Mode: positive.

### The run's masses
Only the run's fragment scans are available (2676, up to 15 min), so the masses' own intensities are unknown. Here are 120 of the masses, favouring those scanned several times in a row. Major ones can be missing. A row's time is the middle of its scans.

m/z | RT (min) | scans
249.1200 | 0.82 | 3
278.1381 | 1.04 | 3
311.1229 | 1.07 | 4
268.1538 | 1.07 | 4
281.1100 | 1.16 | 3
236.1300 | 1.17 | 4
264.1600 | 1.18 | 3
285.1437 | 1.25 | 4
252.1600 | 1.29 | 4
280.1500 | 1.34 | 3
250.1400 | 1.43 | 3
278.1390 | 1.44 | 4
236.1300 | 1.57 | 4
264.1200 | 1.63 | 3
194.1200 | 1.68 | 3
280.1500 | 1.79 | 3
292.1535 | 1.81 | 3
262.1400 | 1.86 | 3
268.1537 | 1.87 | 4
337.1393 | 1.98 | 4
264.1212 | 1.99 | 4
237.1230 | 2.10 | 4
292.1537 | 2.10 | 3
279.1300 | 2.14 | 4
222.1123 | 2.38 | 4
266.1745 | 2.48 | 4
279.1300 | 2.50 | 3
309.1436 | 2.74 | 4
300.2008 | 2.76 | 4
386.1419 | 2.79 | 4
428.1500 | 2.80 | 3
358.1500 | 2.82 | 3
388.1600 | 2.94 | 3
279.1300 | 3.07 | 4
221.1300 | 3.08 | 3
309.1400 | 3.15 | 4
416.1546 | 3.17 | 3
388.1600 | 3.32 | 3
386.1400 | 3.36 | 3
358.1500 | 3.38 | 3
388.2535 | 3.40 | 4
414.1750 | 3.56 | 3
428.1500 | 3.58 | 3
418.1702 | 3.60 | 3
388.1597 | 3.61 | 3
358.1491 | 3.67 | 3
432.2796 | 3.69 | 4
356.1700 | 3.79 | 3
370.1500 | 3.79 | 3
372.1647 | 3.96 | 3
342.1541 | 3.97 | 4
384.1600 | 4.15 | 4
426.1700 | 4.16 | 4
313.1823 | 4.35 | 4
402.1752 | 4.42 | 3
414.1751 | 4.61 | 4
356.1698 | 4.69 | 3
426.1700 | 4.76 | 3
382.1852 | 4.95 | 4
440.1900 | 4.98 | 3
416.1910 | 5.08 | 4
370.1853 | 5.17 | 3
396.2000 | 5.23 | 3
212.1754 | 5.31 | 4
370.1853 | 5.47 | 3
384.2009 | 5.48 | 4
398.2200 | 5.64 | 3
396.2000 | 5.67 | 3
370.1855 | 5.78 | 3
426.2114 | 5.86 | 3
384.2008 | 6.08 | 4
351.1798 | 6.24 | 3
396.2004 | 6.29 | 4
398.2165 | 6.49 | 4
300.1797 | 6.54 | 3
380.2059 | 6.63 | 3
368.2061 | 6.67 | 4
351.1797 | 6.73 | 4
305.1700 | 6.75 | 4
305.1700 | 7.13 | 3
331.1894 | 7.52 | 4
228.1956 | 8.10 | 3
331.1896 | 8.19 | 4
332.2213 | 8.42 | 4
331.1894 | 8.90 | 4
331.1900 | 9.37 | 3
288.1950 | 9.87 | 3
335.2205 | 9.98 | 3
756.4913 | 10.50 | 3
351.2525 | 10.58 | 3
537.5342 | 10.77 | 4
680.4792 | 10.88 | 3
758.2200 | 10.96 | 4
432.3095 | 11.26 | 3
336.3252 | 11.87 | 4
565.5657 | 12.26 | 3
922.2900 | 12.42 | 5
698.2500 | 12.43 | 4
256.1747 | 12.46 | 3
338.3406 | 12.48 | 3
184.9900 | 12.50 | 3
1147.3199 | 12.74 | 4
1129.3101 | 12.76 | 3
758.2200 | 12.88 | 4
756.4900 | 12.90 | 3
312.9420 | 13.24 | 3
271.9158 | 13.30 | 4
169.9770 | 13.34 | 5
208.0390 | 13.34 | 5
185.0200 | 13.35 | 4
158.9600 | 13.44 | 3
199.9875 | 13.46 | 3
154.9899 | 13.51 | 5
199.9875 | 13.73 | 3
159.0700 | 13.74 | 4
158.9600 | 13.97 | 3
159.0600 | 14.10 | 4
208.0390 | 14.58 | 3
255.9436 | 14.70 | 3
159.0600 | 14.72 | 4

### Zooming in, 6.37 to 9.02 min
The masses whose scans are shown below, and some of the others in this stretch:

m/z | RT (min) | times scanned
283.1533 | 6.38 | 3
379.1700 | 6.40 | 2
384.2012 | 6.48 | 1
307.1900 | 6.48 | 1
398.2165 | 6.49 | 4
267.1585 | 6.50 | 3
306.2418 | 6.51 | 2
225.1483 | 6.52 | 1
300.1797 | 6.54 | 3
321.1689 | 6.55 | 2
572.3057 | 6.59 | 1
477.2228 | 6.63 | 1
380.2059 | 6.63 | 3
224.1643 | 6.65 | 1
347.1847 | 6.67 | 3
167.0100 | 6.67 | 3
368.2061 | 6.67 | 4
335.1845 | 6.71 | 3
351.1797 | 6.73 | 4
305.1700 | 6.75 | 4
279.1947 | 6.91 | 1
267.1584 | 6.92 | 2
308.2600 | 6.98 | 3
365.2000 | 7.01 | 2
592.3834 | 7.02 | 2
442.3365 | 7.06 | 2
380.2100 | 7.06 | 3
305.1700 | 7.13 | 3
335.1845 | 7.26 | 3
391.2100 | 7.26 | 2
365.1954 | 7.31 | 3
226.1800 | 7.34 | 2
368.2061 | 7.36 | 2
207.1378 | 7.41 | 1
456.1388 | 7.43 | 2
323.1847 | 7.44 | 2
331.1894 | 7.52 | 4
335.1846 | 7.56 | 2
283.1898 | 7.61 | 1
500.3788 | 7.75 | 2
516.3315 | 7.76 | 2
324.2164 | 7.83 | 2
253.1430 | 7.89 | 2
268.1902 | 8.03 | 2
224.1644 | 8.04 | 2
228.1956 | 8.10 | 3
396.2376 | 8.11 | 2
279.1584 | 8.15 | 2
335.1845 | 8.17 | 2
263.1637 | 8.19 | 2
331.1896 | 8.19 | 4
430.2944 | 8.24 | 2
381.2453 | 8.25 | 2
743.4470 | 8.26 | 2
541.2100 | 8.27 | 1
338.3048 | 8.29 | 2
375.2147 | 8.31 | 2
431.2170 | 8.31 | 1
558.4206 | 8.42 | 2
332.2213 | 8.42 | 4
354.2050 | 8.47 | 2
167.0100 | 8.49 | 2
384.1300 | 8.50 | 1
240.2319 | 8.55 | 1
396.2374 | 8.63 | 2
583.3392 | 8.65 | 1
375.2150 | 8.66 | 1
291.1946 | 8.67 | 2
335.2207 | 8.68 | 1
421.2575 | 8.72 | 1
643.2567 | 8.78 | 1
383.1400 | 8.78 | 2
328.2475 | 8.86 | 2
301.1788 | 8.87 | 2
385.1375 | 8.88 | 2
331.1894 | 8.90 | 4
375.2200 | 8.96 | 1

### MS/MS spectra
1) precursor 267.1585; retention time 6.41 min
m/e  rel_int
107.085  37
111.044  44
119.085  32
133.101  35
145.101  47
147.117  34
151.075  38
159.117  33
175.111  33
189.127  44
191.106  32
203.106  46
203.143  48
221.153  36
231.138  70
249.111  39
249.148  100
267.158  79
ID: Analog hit: parthenolide | C=C1C(=O)OC2C1CCC(C)=CCCC1(C)OC21 | [M+H]+ | delta +18.0106 | +H2O. Ion formula C15H23O4+. The formula is firmer than the structure.
Peaks: 267.158 precursor | 249.148 C15H21O3+ (H2O lost) | 231.138 C15H19O2+ (2 H2O lost) | 221.153 C14H21O2+ (CH2O2 lost) | 203.143 C14H19O+ (CH2O2 + H2O lost) | 203.106 C13H15O2+ | 191.106 C12H15O2+ (C3H8O2 lost) | 189.127 C13H17O+ (C2H6O3 lost) | 175.111 C12H15O+ (C3H8O3 lost) | 159.117 C12H15+ | 151.075 C9H11O2+ | 147.117 C11H15+ | 119.085 C9H11+ | 107.085 C8H11+

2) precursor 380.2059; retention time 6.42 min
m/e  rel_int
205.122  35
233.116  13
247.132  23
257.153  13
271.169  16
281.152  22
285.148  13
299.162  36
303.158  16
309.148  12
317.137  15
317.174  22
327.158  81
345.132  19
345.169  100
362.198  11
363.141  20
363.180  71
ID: The ion is C20H30NO6+. Confidence 1.00.
Peaks: 363.180 C20H27O6+ (NH3 lost) | 345.169 C20H25O5+ (H2O + NH3 lost) | 327.158 C20H23O4+ (2 H2O + NH3 lost) | 317.174 C19H25O4+ (CH5NO2 lost) | 317.137 C18H21O5+ | 309.148 C20H21O3+ | 303.158 C18H23O4+ (C2H7NO2 lost) | 299.162 C19H23O3+ | 285.148 C18H21O3+ | 281.152 C19H21O2+ | 271.169 C18H23O2+ | 257.153 C17H21O2+ | 247.132 C15H19O3+ | 233.116 C14H17O3+ | 205.122 C13H17O2+

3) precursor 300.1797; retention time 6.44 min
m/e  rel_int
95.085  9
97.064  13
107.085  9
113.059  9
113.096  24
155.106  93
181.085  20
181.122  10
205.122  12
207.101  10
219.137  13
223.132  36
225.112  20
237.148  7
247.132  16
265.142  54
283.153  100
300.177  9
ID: Ion C15H26NO5+, likely [M+NH4]+ of C15H22O5; structure open. Confidence 0.99.
Peaks: 300.177 precursor | 283.153 C15H23O5+ (NH3 lost) | 265.142 C15H21O4+ (H2O + NH3 lost) | 247.132 C15H19O3+ (2 H2O + NH3 lost) | 237.148 C14H21O3+ (CH5NO2 lost) | 225.112 C12H17O4+ (C3H9NO lost) | 223.132 C13H19O3+ (C2H7NO2 lost) | 219.137 C14H19O2+ | 207.101 C12H15O3+ | 205.122 C13H17O2+ | 181.122 C11H17O2+ | 181.085 C10H13O3+ | 155.106 C9H15O2+ | 113.096 C7H13O+ | 113.059 C6H9O2+ | 107.085 C8H11+ | 97.064 C6H9O+ | 95.085 C7H11+

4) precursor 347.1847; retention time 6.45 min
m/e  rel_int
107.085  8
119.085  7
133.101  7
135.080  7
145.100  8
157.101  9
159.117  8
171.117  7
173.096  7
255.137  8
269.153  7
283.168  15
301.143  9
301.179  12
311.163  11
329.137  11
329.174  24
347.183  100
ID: The ion is C20H27O5+. Confidence 0.99.
Peaks: 347.183 precursor | 329.174 C20H25O4+ (H2O lost) | 311.163 C20H23O3+ (2 H2O lost) | 301.179 C19H25O3+ (CH2O2 lost) | 301.143 C18H21O4+ (C2H6O lost) | 283.168 C19H23O2+ (CH2O2 + H2O lost) | 269.153 C18H21O2+ (C2H6O3 lost) | 255.137 C17H19O2+ (C3H8O3 lost) | 173.096 C12H13O+ | 171.117 C13H15+ | 159.117 C12H15+ | 157.101 C12H13+ | 135.080 C9H11O+ | 119.085 C9H11+ | 107.085 C8H11+

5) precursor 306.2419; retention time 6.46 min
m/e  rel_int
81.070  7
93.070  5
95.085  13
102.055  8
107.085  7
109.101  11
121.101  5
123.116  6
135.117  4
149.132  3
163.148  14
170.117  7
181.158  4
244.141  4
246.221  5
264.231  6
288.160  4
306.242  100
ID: The ion is C19H32NO2+. Confidence 0.99.
Peaks: 306.242 precursor | 264.231 C17H30NO+ (C2H2O lost) | 246.221 C17H28N+ (C2H4O2 lost) | 181.158 C12H21O+ | 170.117 C9H16NO2+ | 163.148 C12H19+ | 149.132 C11H17+ | 135.117 C10H15+ | 123.116 C9H15+ | 109.101 C8H13+ | 107.085 C8H11+ | 102.055 C4H8NO2+ | 95.085 C7H11+ | 93.070 C7H9+ | 81.070 C6H9+

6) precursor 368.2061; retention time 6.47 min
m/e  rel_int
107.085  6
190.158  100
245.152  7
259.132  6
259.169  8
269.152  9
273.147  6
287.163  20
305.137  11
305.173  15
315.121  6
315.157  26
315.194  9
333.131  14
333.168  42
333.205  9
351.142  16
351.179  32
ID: The ion is C19H30NO6+. Confidence 1.00.
Peaks: 351.179 C19H27O6+ (NH3 lost) | 333.168 C19H25O5+ (H2O + NH3 lost) | 305.173 C18H25O4+ (CH5NO2 lost) | 305.137 C17H21O5+ | 287.163 C18H23O3+ | 269.152 C18H21O2+ | 259.169 C17H23O2+ | 259.132 C16H19O3+ | 245.152 C16H21O2+ | 190.158 C13H20N+ | 107.085 C8H11+

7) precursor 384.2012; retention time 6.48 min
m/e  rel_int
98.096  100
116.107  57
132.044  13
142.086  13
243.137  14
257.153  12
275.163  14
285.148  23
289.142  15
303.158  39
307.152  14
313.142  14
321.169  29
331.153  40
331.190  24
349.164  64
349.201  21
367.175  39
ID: The ion is C19H30NO7+. Confidence 1.00.
Peaks: 367.175 C19H27O7+ (NH3 lost) | 349.164 C19H25O6+ (H2O + NH3 lost) | 331.153 C19H23O5+ (2 H2O + NH3 lost) | 321.169 C18H25O5+ (CH5NO2 lost) | 313.142 C19H21O4+ | 307.152 C17H23O5+ (C2H7NO2 lost) | 303.158 C18H23O4+ | 289.142 C17H21O4+ | 285.148 C18H21O3+ | 275.163 C17H23O3+ | 257.153 C17H21O2+ | 243.137 C16H19O2+

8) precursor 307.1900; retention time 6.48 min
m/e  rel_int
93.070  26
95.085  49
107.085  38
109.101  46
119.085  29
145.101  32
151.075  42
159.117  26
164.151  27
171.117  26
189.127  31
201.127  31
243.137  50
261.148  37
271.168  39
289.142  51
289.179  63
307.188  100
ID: The ion is C18H27O4+. Confidence 1.00.
Peaks: 307.188 precursor | 289.179 C18H25O3+ (H2O lost) | 271.168 C18H23O2+ (2 H2O lost) | 261.148 C16H21O3+ (C2H6O lost) | 243.137 C16H19O2+ | 201.127 C14H17O+ | 189.127 C13H17O+ | 171.117 C13H15+ | 159.117 C12H15+ | 151.075 C9H11O2+ | 119.085 C9H11+ | 109.101 C8H13+ | 107.085 C8H11+ | 95.085 C7H11+ | 93.070 C7H9+

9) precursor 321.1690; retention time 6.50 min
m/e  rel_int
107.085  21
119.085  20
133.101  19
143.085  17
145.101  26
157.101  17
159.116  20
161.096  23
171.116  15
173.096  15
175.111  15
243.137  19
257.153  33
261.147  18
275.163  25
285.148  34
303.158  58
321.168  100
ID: The ion is C18H25O5+. Confidence 1.00.
Peaks: 321.168 precursor | 303.158 C18H23O4+ (H2O lost) | 285.148 C18H21O3+ (2 H2O lost) | 275.163 C17H23O3+ (CH2O2 lost) | 257.153 C17H21O2+ (CH2O2 + H2O lost) | 243.137 C16H19O2+ (C2H6O3 lost) | 175.111 C12H15O+ | 173.096 C12H13O+ | 171.116 C13H15+ | 161.096 C11H13O+ | 159.116 C12H15+ | 157.101 C12H13+ | 143.085 C11H11+ | 119.085 C9H11+ | 107.085 C8H11+

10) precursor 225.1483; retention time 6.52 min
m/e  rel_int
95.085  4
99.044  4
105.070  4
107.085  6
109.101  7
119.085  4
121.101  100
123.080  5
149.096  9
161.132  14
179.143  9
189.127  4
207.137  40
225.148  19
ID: Ion C13H21O3+, likely [M+H]+ of C13H20O3; structure open. Confidence 0.94.
Peaks: 225.148 precursor | 207.137 C13H19O2+ (H2O lost) | 189.127 C13H17O+ (2 H2O lost) | 179.143 C12H19O+ (CH2O2 lost) | 161.132 C12H17+ (CH2O2 + H2O lost) | 149.096 C10H13O+ (C3H8O2 lost) | 123.080 C8H11O+ | 119.085 C9H11+ | 109.101 C8H13+ | 107.085 C8H11+

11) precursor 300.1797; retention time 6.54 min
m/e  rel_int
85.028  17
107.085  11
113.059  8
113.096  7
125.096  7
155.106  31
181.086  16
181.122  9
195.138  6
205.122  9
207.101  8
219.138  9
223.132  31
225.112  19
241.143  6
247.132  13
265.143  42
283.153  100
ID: Ion C15H26NO5+, likely [M+NH4]+ of C15H22O5; structure open. Confidence 0.97.
Peaks: 283.153 C15H23O5+ (NH3 lost) | 265.143 C15H21O4+ (H2O + NH3 lost) | 247.132 C15H19O3+ (2 H2O + NH3 lost) | 241.143 C13H21O4+ (C2H5NO lost) | 225.112 C12H17O4+ (C3H9NO lost) | 223.132 C13H19O3+ (C2H7NO2 lost) | 219.138 C14H19O2+ | 207.101 C12H15O3+ | 205.122 C13H17O2+ | 195.138 C12H19O2+ | 181.122 C11H17O2+ | 181.086 C10H13O3+ | 155.106 C9H15O2+ | 125.096 C8H13O+ | 113.096 C7H13O+ | 113.059 C6H9O2+ | 107.085 C8H11+ | 85.028 C4H5O2+

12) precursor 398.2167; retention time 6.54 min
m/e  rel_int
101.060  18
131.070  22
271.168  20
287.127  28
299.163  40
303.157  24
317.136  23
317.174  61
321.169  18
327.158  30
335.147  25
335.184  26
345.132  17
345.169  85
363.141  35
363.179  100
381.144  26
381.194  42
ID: Ion C20H32NO7+, likely [M+NH4]+ of C20H28O7; structure open. Confidence 0.96.
Peaks: 363.179 C20H27O6+ (H2O + NH3 lost) | 345.169 C20H25O5+ (2 H2O + NH3 lost) | 335.184 C19H27O5+ (CH5NO2 lost) | 327.158 C20H23O4+ | 321.169 C18H25O5+ (C2H7NO2 lost) | 317.174 C19H25O4+ | 303.157 C18H23O4+ | 299.163 C19H23O3+ | 287.127 C17H19O4+ | 271.168 C18H23O2+ | 131.070 C6H11O3+ | 101.060 C5H9O2+

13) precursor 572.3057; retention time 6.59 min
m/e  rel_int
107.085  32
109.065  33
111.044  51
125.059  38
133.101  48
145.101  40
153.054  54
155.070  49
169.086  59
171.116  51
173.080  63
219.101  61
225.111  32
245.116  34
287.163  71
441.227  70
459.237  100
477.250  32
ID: Ion C28H46NO11+, likely [M+NH4]+ of C28H42O11; structure open. Confidence 0.88.
Peaks: 459.237 C26H35O7+ | 441.227 C26H33O6+ | 287.163 C18H23O3+ | 225.111 C12H17O4+ | 219.101 C13H15O3+ | 173.080 C8H13O4+ | 171.116 C13H15+ | 169.086 C9H13O3+ | 155.070 C8H11O3+ | 153.054 C8H9O3+ | 125.059 C7H9O2+ | 111.044 C6H7O2+ | 109.065 C7H9O+ | 107.085 C8H11+

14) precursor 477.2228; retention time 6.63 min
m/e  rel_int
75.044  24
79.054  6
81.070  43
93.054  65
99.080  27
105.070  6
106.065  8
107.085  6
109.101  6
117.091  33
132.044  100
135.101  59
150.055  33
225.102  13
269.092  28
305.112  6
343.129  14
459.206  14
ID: Ion C24H33N2O8+, likely [M+H]+ of C24H32N2O8; structure open. Confidence 0.73. Class: Benzene and substituted derivatives.
Peaks: 343.129 C18H19N2O5+ | 305.112 C15H17N2O5+ | 269.092 C15H13N2O3+ | 225.102 C14H13N2O+ | 150.055 C8H8NO2+ | 135.101 C6H15O3+ | 132.044 C8H6NO+ | 117.091 C6H13O2+ | 109.101 C8H13+ | 107.085 C8H11+ | 106.065 C7H8N+ | 105.070 C8H9+ | 99.080 C6H11O+ | 93.054 C3H9O3+ | 81.070 C6H9+ | 79.054 C6H7+ | 75.044 C3H7O2+

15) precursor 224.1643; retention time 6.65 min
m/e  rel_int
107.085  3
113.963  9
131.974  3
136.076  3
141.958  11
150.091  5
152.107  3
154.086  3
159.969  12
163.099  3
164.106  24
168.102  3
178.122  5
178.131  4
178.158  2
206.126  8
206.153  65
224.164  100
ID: Ion C13H22NO2+, likely [M+H]+ of C13H21NO2; structure open. Confidence 0.84.
Peaks: 224.164 precursor | 206.153 C13H20NO+ (H2O lost) | 178.122 C11H16NO+ (C2H6O lost) | 164.106 C10H14NO+ (C3H8O lost) | 154.086 C8H12NO2+ (C5H10 lost) | 152.107 C9H14NO+ (C4H8O lost) | 150.091 C9H12NO+ (C4H10O lost) | 136.076 C8H10NO+ (C5H12O lost) | 107.085 C8H11+

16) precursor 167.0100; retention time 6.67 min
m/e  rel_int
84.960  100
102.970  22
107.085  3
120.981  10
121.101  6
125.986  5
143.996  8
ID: Probably not a sample metabolite as such: calcium adduct ion, CaC3H8N2O2Na+. Confidence 0.86.

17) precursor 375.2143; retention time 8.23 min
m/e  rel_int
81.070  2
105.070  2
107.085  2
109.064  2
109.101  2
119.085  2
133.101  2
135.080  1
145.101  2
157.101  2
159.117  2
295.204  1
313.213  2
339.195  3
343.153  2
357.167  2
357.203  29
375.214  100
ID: Tentative composition C20H32NaO5+. Confidence 0.75.
Peaks: 375.214 precursor | 357.203 C20H30NaO4+ (H2O lost) | 313.213 C19H30NaO2+ (CH2O3 lost) | 295.204 C19H28NaO+ (CH4O4 lost) | 159.117 C12H15+ | 157.101 C12H13+ | 135.080 C9H11O+ | 119.085 C9H11+ | 109.101 C8H13+ | 109.064 C7H9O+ | 107.085 C8H11+ | 105.070 C8H9+ | 81.070 C6H9+

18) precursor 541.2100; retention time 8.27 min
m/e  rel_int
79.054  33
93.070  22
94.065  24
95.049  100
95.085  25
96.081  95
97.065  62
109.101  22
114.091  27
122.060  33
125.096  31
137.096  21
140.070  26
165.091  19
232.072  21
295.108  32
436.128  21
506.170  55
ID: Formula candidates: C33H30N2NaO4+ 0.59. Top candidate: [M+Na]+ of C33H30N2O4. Under C33H30N2NaO4+: fragment formulas: 295.108 C20H16NaO+, 232.072 C14H11NNaO+, 165.091 C10H13O2+, 140.070 C7H10NO2+, 137.096 C9H13O+, 125.096 C8H13O+, 122.060 C7H8NO+, 114.091 C6H12NO+, 109.101 C8H13+, 97.065 C6H9O+, 96.081 C6H10N+, 95.085 C7H11+, 95.049 C6H7O+, 94.065 C6H8N+, 93.070 C7H9+, 79.054 C6H7+.

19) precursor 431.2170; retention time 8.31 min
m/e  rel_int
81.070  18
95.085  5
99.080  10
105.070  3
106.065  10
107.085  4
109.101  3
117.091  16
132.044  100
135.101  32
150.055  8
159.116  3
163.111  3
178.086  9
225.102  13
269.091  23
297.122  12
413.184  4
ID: Formula candidates: C23H31N2O6+ 0.76. Top candidate: [M+H]+ of C23H30N2O6. Under C23H31N2O6+: peaks explained: 297.122 C17H17N2O3+, 269.091 C15H13N2O3+, 225.102 C14H13N2O+, 178.086 C10H12NO2+, 150.055 C8H8NO2+, 135.101 C6H15O3+, 132.044 C8H6NO+, 117.091 C6H13O2+, 107.085 C8H11+, 106.065 C7H8N+, 99.080 C6H11O+, 95.085 C7H11+, 81.070 C6H9+.

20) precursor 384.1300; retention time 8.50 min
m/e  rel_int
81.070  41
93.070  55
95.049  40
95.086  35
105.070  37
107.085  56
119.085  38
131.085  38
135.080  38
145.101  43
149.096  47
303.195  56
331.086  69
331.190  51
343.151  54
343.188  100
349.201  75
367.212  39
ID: By mass alone: 149.096 C10H13O+, 135.080 C9H11O+, 131.085 C10H11+, 119.085 C9H11+, 107.085 C8H11+, 105.070 C8H9+, 95.086 C7H11+, 95.049 C6H7O+, 93.070 C7H9+, 81.070 C6H9+.

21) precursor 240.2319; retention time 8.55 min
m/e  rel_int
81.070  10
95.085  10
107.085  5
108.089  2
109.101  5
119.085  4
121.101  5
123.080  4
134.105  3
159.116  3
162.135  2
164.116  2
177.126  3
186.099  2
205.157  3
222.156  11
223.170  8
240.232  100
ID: Tentative composition C15H30NO+. This scan alone may not settle the call.

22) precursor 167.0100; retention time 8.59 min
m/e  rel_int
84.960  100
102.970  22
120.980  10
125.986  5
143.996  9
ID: Probably not a sample metabolite as such: calcium adduct ion, CaC3H8N2O2Na+. Confidence 0.86.

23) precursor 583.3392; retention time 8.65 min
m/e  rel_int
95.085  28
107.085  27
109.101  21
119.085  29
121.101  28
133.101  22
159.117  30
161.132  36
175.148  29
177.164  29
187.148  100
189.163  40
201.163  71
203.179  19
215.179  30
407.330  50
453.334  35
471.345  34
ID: By mass alone: 161.132 C12H17+, 159.117 C12H15+, 119.085 C9H11+, 109.101 C8H13+, 107.085 C8H11+, 95.085 C7H11+. Formula candidates: C31H52O8P+ 0.26.

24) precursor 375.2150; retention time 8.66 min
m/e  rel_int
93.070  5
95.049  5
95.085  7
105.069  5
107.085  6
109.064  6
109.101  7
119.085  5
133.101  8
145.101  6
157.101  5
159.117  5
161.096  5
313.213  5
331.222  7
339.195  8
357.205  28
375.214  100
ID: The ion is C22H31O5+. This scan alone may not settle the call. Confidence 0.96.
Peaks: 375.214 precursor | 357.205 C22H29O4+ (H2O lost) | 339.195 C22H27O3+ (2 H2O lost) | 161.096 C11H13O+ | 159.117 C12H15+ | 157.101 C12H13+ | 119.085 C9H11+ | 109.101 C8H13+ | 109.064 C7H9O+ | 107.085 C8H11+ | 105.069 C8H9+ | 95.085 C7H11+ | 95.049 C6H7O+ | 93.070 C7H9+

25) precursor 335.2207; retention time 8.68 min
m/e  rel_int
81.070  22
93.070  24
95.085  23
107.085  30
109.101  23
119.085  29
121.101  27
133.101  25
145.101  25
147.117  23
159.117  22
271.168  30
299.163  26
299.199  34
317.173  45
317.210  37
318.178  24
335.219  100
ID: Ion C20H31O4+, likely [M+H]+ of C20H30O4; structure open. Confidence 0.71.
Peaks: 335.219 precursor | 317.210 C20H29O3+ (H2O lost) | 299.199 C20H27O2+ (2 H2O lost) | 271.168 C18H23O2+ | 159.117 C12H15+ | 147.117 C11H15+ | 119.085 C9H11+ | 109.101 C8H13+ | 107.085 C8H11+ | 95.085 C7H11+ | 93.070 C7H9+ | 81.070 C6H9+

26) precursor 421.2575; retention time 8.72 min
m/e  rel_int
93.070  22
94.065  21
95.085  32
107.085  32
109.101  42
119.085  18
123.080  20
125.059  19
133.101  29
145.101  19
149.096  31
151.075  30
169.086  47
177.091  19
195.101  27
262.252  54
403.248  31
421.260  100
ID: The ion is C24H37O6+. This scan alone may not settle the call. Confidence 0.98.
Peaks: 421.260 precursor | 403.248 C24H35O5+ (H2O lost) | 195.101 C11H15O3+ | 177.091 C11H13O2+ | 169.086 C9H13O3+ | 151.075 C9H11O2+ | 149.096 C10H13O+ | 125.059 C7H9O2+ | 123.080 C8H11O+ | 119.085 C9H11+ | 109.101 C8H13+ | 107.085 C8H11+ | 95.085 C7H11+ | 93.070 C7H9+

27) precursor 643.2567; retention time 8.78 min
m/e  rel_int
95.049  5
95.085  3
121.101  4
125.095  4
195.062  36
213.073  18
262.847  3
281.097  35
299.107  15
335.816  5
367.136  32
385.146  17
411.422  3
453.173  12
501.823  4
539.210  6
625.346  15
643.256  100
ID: Likely CC(O)CC(=O)OC(C)CC(=O)OC(C)CC(=O)OC(C)CC(=O)OC(C)CC(=O)OC(C)CC(=O)OC(C)CC(=O)O (C28H44O15, [M+Na]+). Confidence 0.77. Class: Carboxylic acids and derivatives.
Candidates for C28H44O15 [M+Na]+, with the chance of each: 0.77 CC(O)CC(=O)OC(C)CC(=O)OC(C)CC(=O)OC(C)CC(=O)OC(C)CC(=O)OC(C)CC(=O)OC(C)CC(=O)O | 0.23 other
Peaks: 643.256 precursor | 385.146 C16H26NaO9+ | 367.136 C16H24NaO8+ | 213.073 C8H14NaO5+ | 195.062 C8H12NaO4+ | 125.095 C8H13O+ | 95.085 C7H11+ | 95.049 C6H7O+

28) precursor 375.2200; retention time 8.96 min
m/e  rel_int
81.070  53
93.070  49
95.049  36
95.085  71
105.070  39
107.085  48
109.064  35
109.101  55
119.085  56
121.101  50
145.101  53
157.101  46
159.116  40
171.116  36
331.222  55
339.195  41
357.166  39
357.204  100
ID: By mass alone: 171.116 C13H15+, 159.116 C12H15+, 157.101 C12H13+, 119.085 C9H11+, 109.101 C8H13+, 109.064 C7H9O+, 107.085 C8H11+, 105.070 C8H9+, 95.085 C7H11+, 95.049 C6H7O+, 93.070 C7H9+, 81.070 C6H9+.

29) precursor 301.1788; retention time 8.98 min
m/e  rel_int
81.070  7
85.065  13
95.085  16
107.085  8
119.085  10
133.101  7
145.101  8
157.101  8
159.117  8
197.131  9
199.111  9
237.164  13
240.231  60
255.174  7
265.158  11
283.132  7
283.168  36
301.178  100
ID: The ion is C19H25O3+. Confidence 1.00.
Peaks: 301.178 precursor | 283.168 C19H23O2+ (H2O lost) | 265.158 C19H21O+ (2 H2O lost) | 255.174 C18H23O+ (CH2O2 lost) | 237.164 C18H21+ (CH2O2 + H2O lost) | 199.111 C14H15O+ | 197.131 C15H17+ | 159.117 C12H15+ | 157.101 C12H13+ | 119.085 C9H11+ | 107.085 C8H11+ | 95.085 C7H11+ | 85.065 C5H9O+ | 81.070 C6H9+

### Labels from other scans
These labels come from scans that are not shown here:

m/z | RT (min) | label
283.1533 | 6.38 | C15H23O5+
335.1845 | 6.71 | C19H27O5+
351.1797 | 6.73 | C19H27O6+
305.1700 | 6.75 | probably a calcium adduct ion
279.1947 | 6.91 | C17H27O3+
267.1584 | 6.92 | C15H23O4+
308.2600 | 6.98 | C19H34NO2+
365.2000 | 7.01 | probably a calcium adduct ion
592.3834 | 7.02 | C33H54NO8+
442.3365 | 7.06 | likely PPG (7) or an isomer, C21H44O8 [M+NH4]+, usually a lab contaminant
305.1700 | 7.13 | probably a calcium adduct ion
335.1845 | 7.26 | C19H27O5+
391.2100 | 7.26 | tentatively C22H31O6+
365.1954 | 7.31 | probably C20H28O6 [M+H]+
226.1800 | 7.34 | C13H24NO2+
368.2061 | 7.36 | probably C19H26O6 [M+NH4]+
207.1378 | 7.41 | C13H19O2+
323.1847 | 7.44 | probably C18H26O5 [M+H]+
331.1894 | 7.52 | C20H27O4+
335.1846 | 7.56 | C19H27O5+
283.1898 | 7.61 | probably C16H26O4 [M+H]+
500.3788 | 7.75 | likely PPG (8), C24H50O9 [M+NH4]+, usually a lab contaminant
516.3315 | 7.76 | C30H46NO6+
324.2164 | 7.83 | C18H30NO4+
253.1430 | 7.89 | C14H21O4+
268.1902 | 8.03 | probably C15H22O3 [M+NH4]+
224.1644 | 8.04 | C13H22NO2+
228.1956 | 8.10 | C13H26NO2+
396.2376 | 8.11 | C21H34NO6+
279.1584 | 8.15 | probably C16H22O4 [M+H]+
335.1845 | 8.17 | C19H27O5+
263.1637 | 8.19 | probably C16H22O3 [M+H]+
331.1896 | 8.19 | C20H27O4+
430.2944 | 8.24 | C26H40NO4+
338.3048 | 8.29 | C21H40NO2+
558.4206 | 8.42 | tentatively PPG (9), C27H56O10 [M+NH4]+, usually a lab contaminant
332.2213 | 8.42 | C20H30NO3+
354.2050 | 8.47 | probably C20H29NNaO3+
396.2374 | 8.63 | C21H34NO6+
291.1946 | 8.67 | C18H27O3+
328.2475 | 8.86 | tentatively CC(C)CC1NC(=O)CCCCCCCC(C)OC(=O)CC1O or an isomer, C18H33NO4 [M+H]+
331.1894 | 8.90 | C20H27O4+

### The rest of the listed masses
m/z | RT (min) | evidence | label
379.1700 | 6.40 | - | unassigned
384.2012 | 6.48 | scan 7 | C19H30NO7+
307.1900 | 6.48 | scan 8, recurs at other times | C18H27O4+ (perhaps background, or a peak's tail)
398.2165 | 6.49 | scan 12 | probably C20H28O7 [M+NH4]+
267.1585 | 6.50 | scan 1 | C15H23O4+
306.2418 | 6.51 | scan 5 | C19H32NO2+
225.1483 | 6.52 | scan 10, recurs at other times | probably C13H20O3 [M+H]+ (perhaps background, or a peak's tail)
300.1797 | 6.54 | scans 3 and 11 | probably C15H22O5 [M+NH4]+
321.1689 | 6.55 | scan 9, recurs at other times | C18H25O5+ (perhaps background, or a peak's tail)
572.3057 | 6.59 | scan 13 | probably C28H42O11 [M+NH4]+
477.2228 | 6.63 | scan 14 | probably C24H32N2O8 [M+H]+
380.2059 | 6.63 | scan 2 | C20H30NO6+
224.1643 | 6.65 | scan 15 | probably C13H21NO2 [M+H]+
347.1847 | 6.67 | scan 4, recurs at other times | C20H27O5+ (perhaps background, or a peak's tail)
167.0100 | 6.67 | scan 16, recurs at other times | probably a calcium adduct ion (perhaps background, or a peak's tail)
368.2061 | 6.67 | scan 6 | C19H30NO6+
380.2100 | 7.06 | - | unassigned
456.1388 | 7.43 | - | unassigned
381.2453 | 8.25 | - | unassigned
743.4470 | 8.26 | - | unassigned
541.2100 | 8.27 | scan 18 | unassigned
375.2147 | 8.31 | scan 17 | tentatively C20H32NaO5+
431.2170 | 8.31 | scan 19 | unassigned
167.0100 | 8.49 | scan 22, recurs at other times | probably a calcium adduct ion (perhaps background, or a peak's tail)
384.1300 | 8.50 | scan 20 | unassigned
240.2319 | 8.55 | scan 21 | tentatively C15H30NO+
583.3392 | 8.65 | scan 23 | unassigned
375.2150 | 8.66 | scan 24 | probably C22H31O5+
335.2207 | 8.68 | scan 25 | probably C20H30O4 [M+H]+
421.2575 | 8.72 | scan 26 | probably C24H37O6+
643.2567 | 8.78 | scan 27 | likely CC(O)CC(=O)OC(C)CC(=O)OC(C)CC(=O)OC(C)CC(=O)OC(C)CC(=O)OC(C)CC(=O)OC(C)CC(=O)O, C28H44O15 [M+Na]+, usually a lab contaminant
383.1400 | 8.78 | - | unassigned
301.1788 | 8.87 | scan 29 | C19H25O3+
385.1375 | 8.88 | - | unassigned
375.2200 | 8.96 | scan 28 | unassigned